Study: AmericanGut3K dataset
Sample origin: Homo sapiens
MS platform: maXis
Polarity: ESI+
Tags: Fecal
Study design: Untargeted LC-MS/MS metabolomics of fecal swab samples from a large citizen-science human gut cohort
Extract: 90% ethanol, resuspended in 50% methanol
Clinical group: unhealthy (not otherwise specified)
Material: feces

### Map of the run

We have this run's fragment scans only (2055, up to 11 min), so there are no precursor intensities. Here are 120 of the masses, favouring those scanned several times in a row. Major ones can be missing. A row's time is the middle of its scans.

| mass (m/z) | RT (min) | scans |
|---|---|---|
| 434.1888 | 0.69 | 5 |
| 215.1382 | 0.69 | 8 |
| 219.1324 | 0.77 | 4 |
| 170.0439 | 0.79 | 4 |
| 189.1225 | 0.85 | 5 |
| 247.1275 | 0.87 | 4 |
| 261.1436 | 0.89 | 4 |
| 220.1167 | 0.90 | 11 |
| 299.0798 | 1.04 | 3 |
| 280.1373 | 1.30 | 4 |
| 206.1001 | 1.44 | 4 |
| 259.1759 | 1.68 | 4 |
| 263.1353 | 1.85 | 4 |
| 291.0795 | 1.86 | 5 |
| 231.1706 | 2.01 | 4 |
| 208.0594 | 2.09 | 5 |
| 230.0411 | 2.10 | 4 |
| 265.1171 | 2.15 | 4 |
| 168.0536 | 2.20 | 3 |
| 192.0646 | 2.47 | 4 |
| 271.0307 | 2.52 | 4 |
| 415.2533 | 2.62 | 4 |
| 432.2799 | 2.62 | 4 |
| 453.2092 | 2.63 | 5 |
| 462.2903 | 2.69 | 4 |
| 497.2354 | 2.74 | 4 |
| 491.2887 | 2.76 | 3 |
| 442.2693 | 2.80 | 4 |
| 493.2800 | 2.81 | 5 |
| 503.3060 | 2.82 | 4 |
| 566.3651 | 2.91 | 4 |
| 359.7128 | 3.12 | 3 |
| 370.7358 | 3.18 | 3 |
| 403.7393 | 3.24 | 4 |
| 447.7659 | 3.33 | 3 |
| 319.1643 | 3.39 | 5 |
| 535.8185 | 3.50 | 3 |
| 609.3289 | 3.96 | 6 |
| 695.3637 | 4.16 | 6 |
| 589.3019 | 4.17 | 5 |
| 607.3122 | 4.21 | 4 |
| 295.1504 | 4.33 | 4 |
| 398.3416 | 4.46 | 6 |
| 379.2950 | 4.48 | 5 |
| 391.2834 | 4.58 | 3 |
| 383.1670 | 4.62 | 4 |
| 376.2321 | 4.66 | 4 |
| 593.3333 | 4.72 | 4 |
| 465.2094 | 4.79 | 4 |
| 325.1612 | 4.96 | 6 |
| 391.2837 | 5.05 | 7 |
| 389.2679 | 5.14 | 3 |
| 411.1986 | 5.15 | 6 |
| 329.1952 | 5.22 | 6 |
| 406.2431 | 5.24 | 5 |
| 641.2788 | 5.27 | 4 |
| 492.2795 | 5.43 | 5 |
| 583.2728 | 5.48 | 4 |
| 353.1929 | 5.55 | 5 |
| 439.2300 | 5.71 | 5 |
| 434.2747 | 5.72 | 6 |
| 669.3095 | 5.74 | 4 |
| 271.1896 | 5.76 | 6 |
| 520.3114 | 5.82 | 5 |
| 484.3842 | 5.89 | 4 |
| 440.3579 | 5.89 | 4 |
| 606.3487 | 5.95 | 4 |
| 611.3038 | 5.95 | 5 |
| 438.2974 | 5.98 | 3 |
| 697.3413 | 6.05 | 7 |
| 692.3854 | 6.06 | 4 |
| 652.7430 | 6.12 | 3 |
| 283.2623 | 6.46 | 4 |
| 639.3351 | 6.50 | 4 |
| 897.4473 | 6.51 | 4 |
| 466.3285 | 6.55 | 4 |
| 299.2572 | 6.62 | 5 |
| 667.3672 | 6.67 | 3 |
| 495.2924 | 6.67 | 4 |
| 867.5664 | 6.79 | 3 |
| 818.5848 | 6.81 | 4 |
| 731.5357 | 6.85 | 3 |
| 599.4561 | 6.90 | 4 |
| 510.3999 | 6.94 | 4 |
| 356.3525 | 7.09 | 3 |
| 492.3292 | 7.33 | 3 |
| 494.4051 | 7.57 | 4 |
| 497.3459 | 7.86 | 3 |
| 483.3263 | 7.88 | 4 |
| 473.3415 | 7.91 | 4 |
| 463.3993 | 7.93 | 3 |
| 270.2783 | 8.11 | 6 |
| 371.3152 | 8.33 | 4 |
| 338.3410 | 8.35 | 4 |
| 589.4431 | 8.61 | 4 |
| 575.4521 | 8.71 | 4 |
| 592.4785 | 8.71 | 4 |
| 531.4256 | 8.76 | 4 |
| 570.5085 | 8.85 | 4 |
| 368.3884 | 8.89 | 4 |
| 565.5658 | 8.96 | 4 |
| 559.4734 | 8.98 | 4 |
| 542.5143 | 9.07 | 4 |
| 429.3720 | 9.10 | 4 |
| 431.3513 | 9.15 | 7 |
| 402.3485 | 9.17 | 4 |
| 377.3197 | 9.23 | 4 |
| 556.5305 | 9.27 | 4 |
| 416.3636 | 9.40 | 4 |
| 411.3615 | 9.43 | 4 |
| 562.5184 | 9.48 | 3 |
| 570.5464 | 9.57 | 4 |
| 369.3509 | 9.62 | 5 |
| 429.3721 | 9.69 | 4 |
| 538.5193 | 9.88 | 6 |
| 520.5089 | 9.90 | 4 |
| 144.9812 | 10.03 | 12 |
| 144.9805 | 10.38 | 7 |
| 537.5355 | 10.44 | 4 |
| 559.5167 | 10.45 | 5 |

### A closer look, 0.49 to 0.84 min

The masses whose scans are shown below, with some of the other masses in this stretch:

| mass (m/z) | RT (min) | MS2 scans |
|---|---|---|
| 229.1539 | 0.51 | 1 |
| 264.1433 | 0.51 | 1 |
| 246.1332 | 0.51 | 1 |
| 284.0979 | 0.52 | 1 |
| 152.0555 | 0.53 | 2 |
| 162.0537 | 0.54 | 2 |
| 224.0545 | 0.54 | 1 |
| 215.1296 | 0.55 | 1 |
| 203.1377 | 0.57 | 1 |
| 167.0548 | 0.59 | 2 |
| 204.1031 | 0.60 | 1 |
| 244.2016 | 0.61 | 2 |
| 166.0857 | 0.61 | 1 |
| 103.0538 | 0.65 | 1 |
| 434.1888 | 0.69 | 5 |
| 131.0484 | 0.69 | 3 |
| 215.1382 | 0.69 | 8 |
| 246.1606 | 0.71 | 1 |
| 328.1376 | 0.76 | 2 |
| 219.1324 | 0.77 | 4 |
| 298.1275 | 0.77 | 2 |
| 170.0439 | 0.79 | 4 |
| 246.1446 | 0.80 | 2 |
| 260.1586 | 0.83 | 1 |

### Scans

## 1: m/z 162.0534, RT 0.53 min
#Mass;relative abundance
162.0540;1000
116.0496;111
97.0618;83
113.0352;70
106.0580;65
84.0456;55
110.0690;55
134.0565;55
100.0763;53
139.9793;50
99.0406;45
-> Composition C9H8NO2+; not identified further. A better scan would help confirm this.

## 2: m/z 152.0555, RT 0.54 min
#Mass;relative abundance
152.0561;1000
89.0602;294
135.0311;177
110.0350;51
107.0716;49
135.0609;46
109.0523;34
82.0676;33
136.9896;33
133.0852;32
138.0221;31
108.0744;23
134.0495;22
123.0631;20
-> Composition C5H6N5O+; not identified further. A better scan would help confirm this.

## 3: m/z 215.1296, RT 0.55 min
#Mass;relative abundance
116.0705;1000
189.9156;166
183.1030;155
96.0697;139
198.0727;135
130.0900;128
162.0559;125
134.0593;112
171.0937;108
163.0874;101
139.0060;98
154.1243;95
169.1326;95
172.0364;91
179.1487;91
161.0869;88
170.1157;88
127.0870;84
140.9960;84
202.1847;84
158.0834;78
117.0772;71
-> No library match. Formula: undetermined. Precursor loses CH4O to 183.1030.

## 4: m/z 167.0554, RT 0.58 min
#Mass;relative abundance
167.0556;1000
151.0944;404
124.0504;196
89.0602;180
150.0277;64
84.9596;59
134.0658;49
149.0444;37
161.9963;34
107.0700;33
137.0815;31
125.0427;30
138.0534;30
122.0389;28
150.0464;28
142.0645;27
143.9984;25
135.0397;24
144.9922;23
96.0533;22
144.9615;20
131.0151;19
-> Composition C6H7N4O2+; not identified further. A better scan would help confirm this.

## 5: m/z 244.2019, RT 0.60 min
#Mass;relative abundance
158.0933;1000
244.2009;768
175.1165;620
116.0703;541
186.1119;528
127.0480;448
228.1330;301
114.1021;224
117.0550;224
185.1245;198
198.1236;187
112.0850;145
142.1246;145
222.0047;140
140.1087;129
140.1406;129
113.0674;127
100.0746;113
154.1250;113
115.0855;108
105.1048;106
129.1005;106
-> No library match. Formula: undetermined. Small ions: 116.0703 C5H10NO2+, 115.0855 C5H11N2O+.

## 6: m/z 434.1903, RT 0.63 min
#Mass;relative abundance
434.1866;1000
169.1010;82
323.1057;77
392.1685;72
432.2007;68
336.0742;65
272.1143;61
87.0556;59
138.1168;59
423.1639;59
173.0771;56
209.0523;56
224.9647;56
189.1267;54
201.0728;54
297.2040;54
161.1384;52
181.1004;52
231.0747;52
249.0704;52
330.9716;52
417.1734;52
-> Ion formula probably C25H28N3O2S+. A better scan would help confirm this.

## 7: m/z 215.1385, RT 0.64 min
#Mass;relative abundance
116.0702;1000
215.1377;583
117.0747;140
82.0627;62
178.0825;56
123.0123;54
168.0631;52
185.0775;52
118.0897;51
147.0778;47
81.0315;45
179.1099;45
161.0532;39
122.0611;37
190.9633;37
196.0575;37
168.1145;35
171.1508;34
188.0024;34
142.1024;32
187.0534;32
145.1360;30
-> Likely formula C10H18N2O3 ([M+H]+, ion C10H19N2O3+). A better scan would help confirm this. Confidence 0.81.
Assigned peaks: m/z 215.1377 precursor | m/z 116.0702 C5H10NO2+ (C5H9NO lost)
Possible structures for C10H18N2O3 [M+H]+ (probability): 12% Valylproline, CC(C)C(N)C(=O)N1CCCC1C(=O)O | 88% other

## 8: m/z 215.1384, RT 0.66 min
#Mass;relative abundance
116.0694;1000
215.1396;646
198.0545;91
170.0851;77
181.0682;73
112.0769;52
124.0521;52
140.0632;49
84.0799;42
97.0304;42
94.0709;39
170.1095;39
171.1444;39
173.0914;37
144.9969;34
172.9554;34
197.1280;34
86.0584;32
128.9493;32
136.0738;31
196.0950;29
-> Likely formula C10H18N2O3 ([M+H]+, ion C10H19N2O3+). Confidence 0.82. Class: Carboxylic acids and derivatives.
Assigned peaks: m/z 215.1396 precursor | m/z 116.0694 C5H10NO2+ (C5H9NO lost) | m/z 84.0799 C5H10N+

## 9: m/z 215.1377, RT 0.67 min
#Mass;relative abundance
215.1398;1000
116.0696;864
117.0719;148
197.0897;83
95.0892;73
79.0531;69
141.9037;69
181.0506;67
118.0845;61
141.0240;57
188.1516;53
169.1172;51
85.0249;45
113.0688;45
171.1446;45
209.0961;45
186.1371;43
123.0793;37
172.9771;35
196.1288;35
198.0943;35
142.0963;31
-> Likely formula C10H18N2O3 ([M+H]+, ion C10H19N2O3+). Confidence 0.92. Class: Carboxylic acids and derivatives. A better scan would help confirm this.
Assigned peaks: m/z 215.1398 precursor | m/z 123.0793 C8H11O+ (C2H8N2O2 lost) | m/z 118.0845 C5H12NO2+ (C5H7NO lost) | m/z 116.0696 C5H10NO2+ (C5H9NO lost) | m/z 79.0531 C6H7+

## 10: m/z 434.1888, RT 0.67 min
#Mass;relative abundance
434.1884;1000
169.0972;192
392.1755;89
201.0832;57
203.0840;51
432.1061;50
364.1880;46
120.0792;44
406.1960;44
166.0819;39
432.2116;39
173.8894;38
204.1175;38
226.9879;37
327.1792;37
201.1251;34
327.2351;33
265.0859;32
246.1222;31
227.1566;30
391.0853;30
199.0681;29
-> [M+H]+ of C25H27N3O2S; best candidate, uncertain: Brexpiprazole, O=c1ccc2ccc(OCCCCN3CCN(c4cccc5sccc45)CC3)cc2[nH]1. A better scan would help confirm this. Confidence 0.56.
Assigned peaks: m/z 434.1884 precursor | m/z 392.1755 C23H26N3OS+ (C2H2O lost) | m/z 265.0859 C12H15N3O2S+• | m/z 246.1222 C13H16N3O2+ | m/z 169.0972 C8H13N2O2+ | m/z 120.0792 C8H10N+
Possible structures for C25H27N3O2S [M+H]+ (probability): 56% Brexpiprazole, O=c1ccc2ccc(OCCCCN3CCN(c4cccc5sccc45)CC3)cc2[nH]1 | 44% other

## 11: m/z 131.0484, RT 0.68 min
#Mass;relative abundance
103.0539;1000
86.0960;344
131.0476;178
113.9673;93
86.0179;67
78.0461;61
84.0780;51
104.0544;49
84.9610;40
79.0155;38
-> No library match. Formula: undetermined. Precursor loses CO to 103.0539. Small ions: 103.0539 C8H7+.

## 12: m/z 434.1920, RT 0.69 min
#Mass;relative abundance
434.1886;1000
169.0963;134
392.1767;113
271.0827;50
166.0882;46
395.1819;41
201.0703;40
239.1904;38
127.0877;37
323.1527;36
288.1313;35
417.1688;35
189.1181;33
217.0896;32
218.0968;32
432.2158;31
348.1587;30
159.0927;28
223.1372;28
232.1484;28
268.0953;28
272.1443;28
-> [M+H]+ of C25H27N3O2S, probably Brexpiprazole, O=c1ccc2ccc(OCCCCN3CCN(c4cccc5sccc45)CC3)cc2[nH]1. A better scan would help confirm this. Confidence 0.84.
Assigned peaks: m/z 434.1886 precursor | m/z 392.1767 C23H26N3OS+ (C2H2O lost) | m/z 348.1587 C25H20N2+• | m/z 323.1527 C23H19N2+ | m/z 272.1443 C17H22NS+ | m/z 223.1372 C13H21NS+• | m/z 218.0968 C16H12N+ | m/z 217.0896 C13H15NS+• | m/z 201.0703 C16H9+ | m/z 169.0963 C8H13N2O2+ | m/z 166.0882 C6H16NO2S+
Possible structures for C25H27N3O2S [M+H]+ (probability): 84% Brexpiprazole, O=c1ccc2ccc(OCCCCN3CCN(c4cccc5sccc45)CC3)cc2[nH]1 | 16% other

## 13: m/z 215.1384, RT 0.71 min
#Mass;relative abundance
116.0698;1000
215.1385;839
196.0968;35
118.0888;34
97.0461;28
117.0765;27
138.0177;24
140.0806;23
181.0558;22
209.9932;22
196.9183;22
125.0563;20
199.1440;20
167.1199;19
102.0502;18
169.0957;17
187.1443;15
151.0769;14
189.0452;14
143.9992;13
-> Likely formula C10H18N2O3 ([M+H]+, ion C10H19N2O3+). Confidence 0.92. Class: Carboxylic acids and derivatives. A better scan would help confirm this.
Assigned peaks: m/z 215.1385 precursor | m/z 116.0698 C5H10NO2+ (C5H9NO lost)

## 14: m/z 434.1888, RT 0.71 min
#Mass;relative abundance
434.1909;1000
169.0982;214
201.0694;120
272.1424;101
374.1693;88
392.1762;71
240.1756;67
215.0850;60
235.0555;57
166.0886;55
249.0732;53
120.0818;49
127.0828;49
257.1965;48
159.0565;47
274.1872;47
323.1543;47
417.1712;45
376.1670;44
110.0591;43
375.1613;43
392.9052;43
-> Ion formula probably C25H28N3O2S+. A better scan would help confirm this.

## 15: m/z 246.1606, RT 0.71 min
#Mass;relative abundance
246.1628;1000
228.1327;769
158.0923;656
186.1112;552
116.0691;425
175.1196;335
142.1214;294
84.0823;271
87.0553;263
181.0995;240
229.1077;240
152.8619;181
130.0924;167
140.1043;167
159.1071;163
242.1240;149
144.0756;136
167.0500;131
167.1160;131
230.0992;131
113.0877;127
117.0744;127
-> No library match. Formula: undetermined. Small ions: 87.0553 C3H7N2O+.

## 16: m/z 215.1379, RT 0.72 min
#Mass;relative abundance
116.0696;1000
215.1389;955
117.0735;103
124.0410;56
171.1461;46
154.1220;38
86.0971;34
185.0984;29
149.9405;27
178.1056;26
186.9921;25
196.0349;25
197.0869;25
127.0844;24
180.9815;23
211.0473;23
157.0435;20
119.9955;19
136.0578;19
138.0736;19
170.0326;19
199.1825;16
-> Likely formula C10H18N2O3 ([M+H]+, ion C10H19N2O3+). Confidence 0.92. Class: Carboxylic acids and derivatives. A better scan would help confirm this.
Assigned peaks: m/z 215.1389 precursor | m/z 116.0696 C5H10NO2+ (C5H9NO lost)

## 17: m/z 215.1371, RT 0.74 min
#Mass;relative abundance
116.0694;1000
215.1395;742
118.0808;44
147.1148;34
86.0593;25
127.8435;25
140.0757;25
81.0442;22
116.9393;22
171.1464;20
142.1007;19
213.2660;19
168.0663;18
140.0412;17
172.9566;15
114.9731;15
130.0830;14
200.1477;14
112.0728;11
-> Likely formula C10H18N2O3 ([M+H]+, ion C10H19N2O3+). Confidence 0.86. Class: Carboxylic acids and derivatives. A better scan would help confirm this.
Assigned peaks: m/z 215.1395 precursor | m/z 116.0694 C5H10NO2+ (C5H9NO lost)

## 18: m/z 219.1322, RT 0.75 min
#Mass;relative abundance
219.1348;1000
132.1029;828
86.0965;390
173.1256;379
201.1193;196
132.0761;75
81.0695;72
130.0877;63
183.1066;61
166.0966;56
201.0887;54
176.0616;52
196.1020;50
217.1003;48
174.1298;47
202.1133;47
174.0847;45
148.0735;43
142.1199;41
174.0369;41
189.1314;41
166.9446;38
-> Ion formula probably C9H19N2O4+. A better scan would help confirm this.

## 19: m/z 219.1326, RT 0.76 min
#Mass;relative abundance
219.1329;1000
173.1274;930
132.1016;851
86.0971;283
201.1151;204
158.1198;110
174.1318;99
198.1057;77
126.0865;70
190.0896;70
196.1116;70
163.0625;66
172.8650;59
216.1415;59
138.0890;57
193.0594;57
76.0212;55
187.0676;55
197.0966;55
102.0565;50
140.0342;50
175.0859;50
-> Likely formula C9H18N2O4 ([M+H]+, ion C9H19N2O4+). Confidence 0.89. Class: Carboxylic acids and derivatives. A better scan would help confirm this.
Assigned peaks: m/z 219.1329 precursor | m/z 173.1274 C8H17N2O2+ (CH2O2 lost) | m/z 132.1016 C6H14NO2+ (C3H5NO2 lost) | m/z 86.0971 C5H12N+
Possible structures for C9H18N2O4 [M+H]+ (probability): 32% CC(C)CC(NC(=O)C(O)CN)C(=O)O | 21% Serylleucine, CC(C)CC(NC(=O)C(N)CO)C(=O)O | 47% other

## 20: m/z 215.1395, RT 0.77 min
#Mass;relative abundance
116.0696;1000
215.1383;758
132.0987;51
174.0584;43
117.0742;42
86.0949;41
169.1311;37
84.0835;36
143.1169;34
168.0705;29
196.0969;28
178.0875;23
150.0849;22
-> Likely formula C10H18N2O3 ([M+H]+, ion C10H19N2O3+). Confidence 0.84. Class: Carboxylic acids and derivatives. A better scan would help confirm this.
Assigned peaks: m/z 215.1383 precursor | m/z 116.0696 C5H10NO2+ (C5H9NO lost) | m/z 86.0949 C5H12N+

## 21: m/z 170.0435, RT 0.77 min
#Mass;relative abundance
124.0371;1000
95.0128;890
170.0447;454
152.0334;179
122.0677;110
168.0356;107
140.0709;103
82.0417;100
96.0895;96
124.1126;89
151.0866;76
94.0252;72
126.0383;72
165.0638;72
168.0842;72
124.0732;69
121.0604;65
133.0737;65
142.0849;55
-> Composition C7H8NO4+; not identified further.

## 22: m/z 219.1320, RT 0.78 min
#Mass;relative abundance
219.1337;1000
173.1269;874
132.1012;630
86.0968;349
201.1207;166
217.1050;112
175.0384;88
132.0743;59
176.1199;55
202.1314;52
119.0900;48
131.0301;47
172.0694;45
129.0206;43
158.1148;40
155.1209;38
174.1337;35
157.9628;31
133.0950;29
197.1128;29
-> [M+H]+ of C9H18N2O4; a weak lead is Serylleucine, CC(C)CC(NC(=O)C(N)CO)C(=O)O or something close to it. Confidence 0.54. Class: Carboxylic acids and derivatives. A better scan would help confirm this.
Assigned peaks: m/z 219.1337 precursor | m/z 173.1269 C8H17N2O2+ (CH2O2 lost) | m/z 132.1012 C6H14NO2+ (C3H5NO2 lost) | m/z 86.0968 C5H12N+
Possible structures for C9H18N2O4 [M+H]+ (probability): 19% Serylleucine, CC(C)CC(NC(=O)C(N)CO)C(=O)O | 14% CC(C)CC(NC(=O)C(O)CN)C(=O)O | 67% other

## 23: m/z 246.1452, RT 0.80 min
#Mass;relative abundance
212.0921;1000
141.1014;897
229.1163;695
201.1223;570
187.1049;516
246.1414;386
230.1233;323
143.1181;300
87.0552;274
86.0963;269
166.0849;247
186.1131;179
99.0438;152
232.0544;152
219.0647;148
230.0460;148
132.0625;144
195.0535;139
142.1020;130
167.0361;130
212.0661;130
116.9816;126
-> Likely formula C10H19N3O4 ([M+H]+, ion C10H20N3O4+). Confidence 0.72. Class: Carboxylic acids and derivatives.
Assigned peaks: m/z 246.1414 precursor | m/z 229.1163 C10H17N2O4+ (NH3 lost) | m/z 201.1223 C9H17N2O3+ (CH3NO lost) | m/z 166.0849 C9H12NO2+ | m/z 143.1181 C7H15N2O+ | m/z 141.1014 C7H13N2O+ | m/z 99.0438 C5H7O2+ | m/z 87.0552 C3H7N2O+ | m/z 86.0963 C5H12N+
Possible structures for C10H19N3O4 [M+H]+ (probability): 22% Asparaginyl-Isoleucine, CCC(C)C(NC(=O)C(N)CC(N)=O)C(=O)O | 8% Asn-Leu, CC(C)CC(NC(=O)C(N)CC(N)=O)C(=O)O | 70% other

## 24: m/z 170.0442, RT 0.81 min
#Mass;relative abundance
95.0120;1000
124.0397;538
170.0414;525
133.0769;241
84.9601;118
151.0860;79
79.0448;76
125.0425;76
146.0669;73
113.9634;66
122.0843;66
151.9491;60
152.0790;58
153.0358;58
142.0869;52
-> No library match. Formula candidates: C7H8NO4+, score 0.91. If right, neutral C7H7NO4, [M+H]+. If C7H8NO4+: assigned product ions: 124.0397 C6H6NO2+, 95.0120 C5H3O2+. Precursor loses C2H5NO2 to 95.0120.

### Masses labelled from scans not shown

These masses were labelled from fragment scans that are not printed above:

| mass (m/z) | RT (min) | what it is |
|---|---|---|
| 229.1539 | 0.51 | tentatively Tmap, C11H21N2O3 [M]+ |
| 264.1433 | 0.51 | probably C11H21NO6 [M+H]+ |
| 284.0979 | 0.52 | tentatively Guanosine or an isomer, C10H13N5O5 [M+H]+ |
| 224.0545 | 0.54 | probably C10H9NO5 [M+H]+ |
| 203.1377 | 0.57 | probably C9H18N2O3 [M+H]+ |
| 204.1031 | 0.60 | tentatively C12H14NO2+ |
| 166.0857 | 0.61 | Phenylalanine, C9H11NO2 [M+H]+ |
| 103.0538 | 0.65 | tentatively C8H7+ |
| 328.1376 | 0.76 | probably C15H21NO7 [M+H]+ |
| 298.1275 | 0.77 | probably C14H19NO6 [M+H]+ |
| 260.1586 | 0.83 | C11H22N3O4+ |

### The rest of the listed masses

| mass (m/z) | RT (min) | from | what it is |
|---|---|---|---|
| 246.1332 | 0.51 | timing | probably [M+H-H2O]+ of the molecule that gives 264.1433 (C11H21NO6) |
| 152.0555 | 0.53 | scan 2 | probably C5H6N5O+ |
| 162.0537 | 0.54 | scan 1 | probably C9H8NO2+ |
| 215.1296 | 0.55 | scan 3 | no label |
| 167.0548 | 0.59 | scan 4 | probably C6H7N4O2+ |
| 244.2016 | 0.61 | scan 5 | no label |
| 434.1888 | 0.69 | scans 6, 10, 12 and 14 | likely Brexpiprazole, C25H27N3O2S [M+H]+ |
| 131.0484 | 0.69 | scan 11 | no label |
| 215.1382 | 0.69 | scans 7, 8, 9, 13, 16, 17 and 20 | probably C10H18N2O3 [M+H]+ |
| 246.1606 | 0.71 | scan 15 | no label |
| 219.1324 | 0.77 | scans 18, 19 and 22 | tentatively Serylleucine or an isomer, C9H18N2O4 [M+H]+ |
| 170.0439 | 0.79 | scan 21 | probably C7H8NO4+ |
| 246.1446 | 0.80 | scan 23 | probably C10H19N3O4 [M+H]+ |

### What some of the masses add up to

- At 0.51 min, 2 masses probably come from one molecule, C11H21NO6: 264.1433 [M+H]+ and 246.1332 [M+H-H2O]+.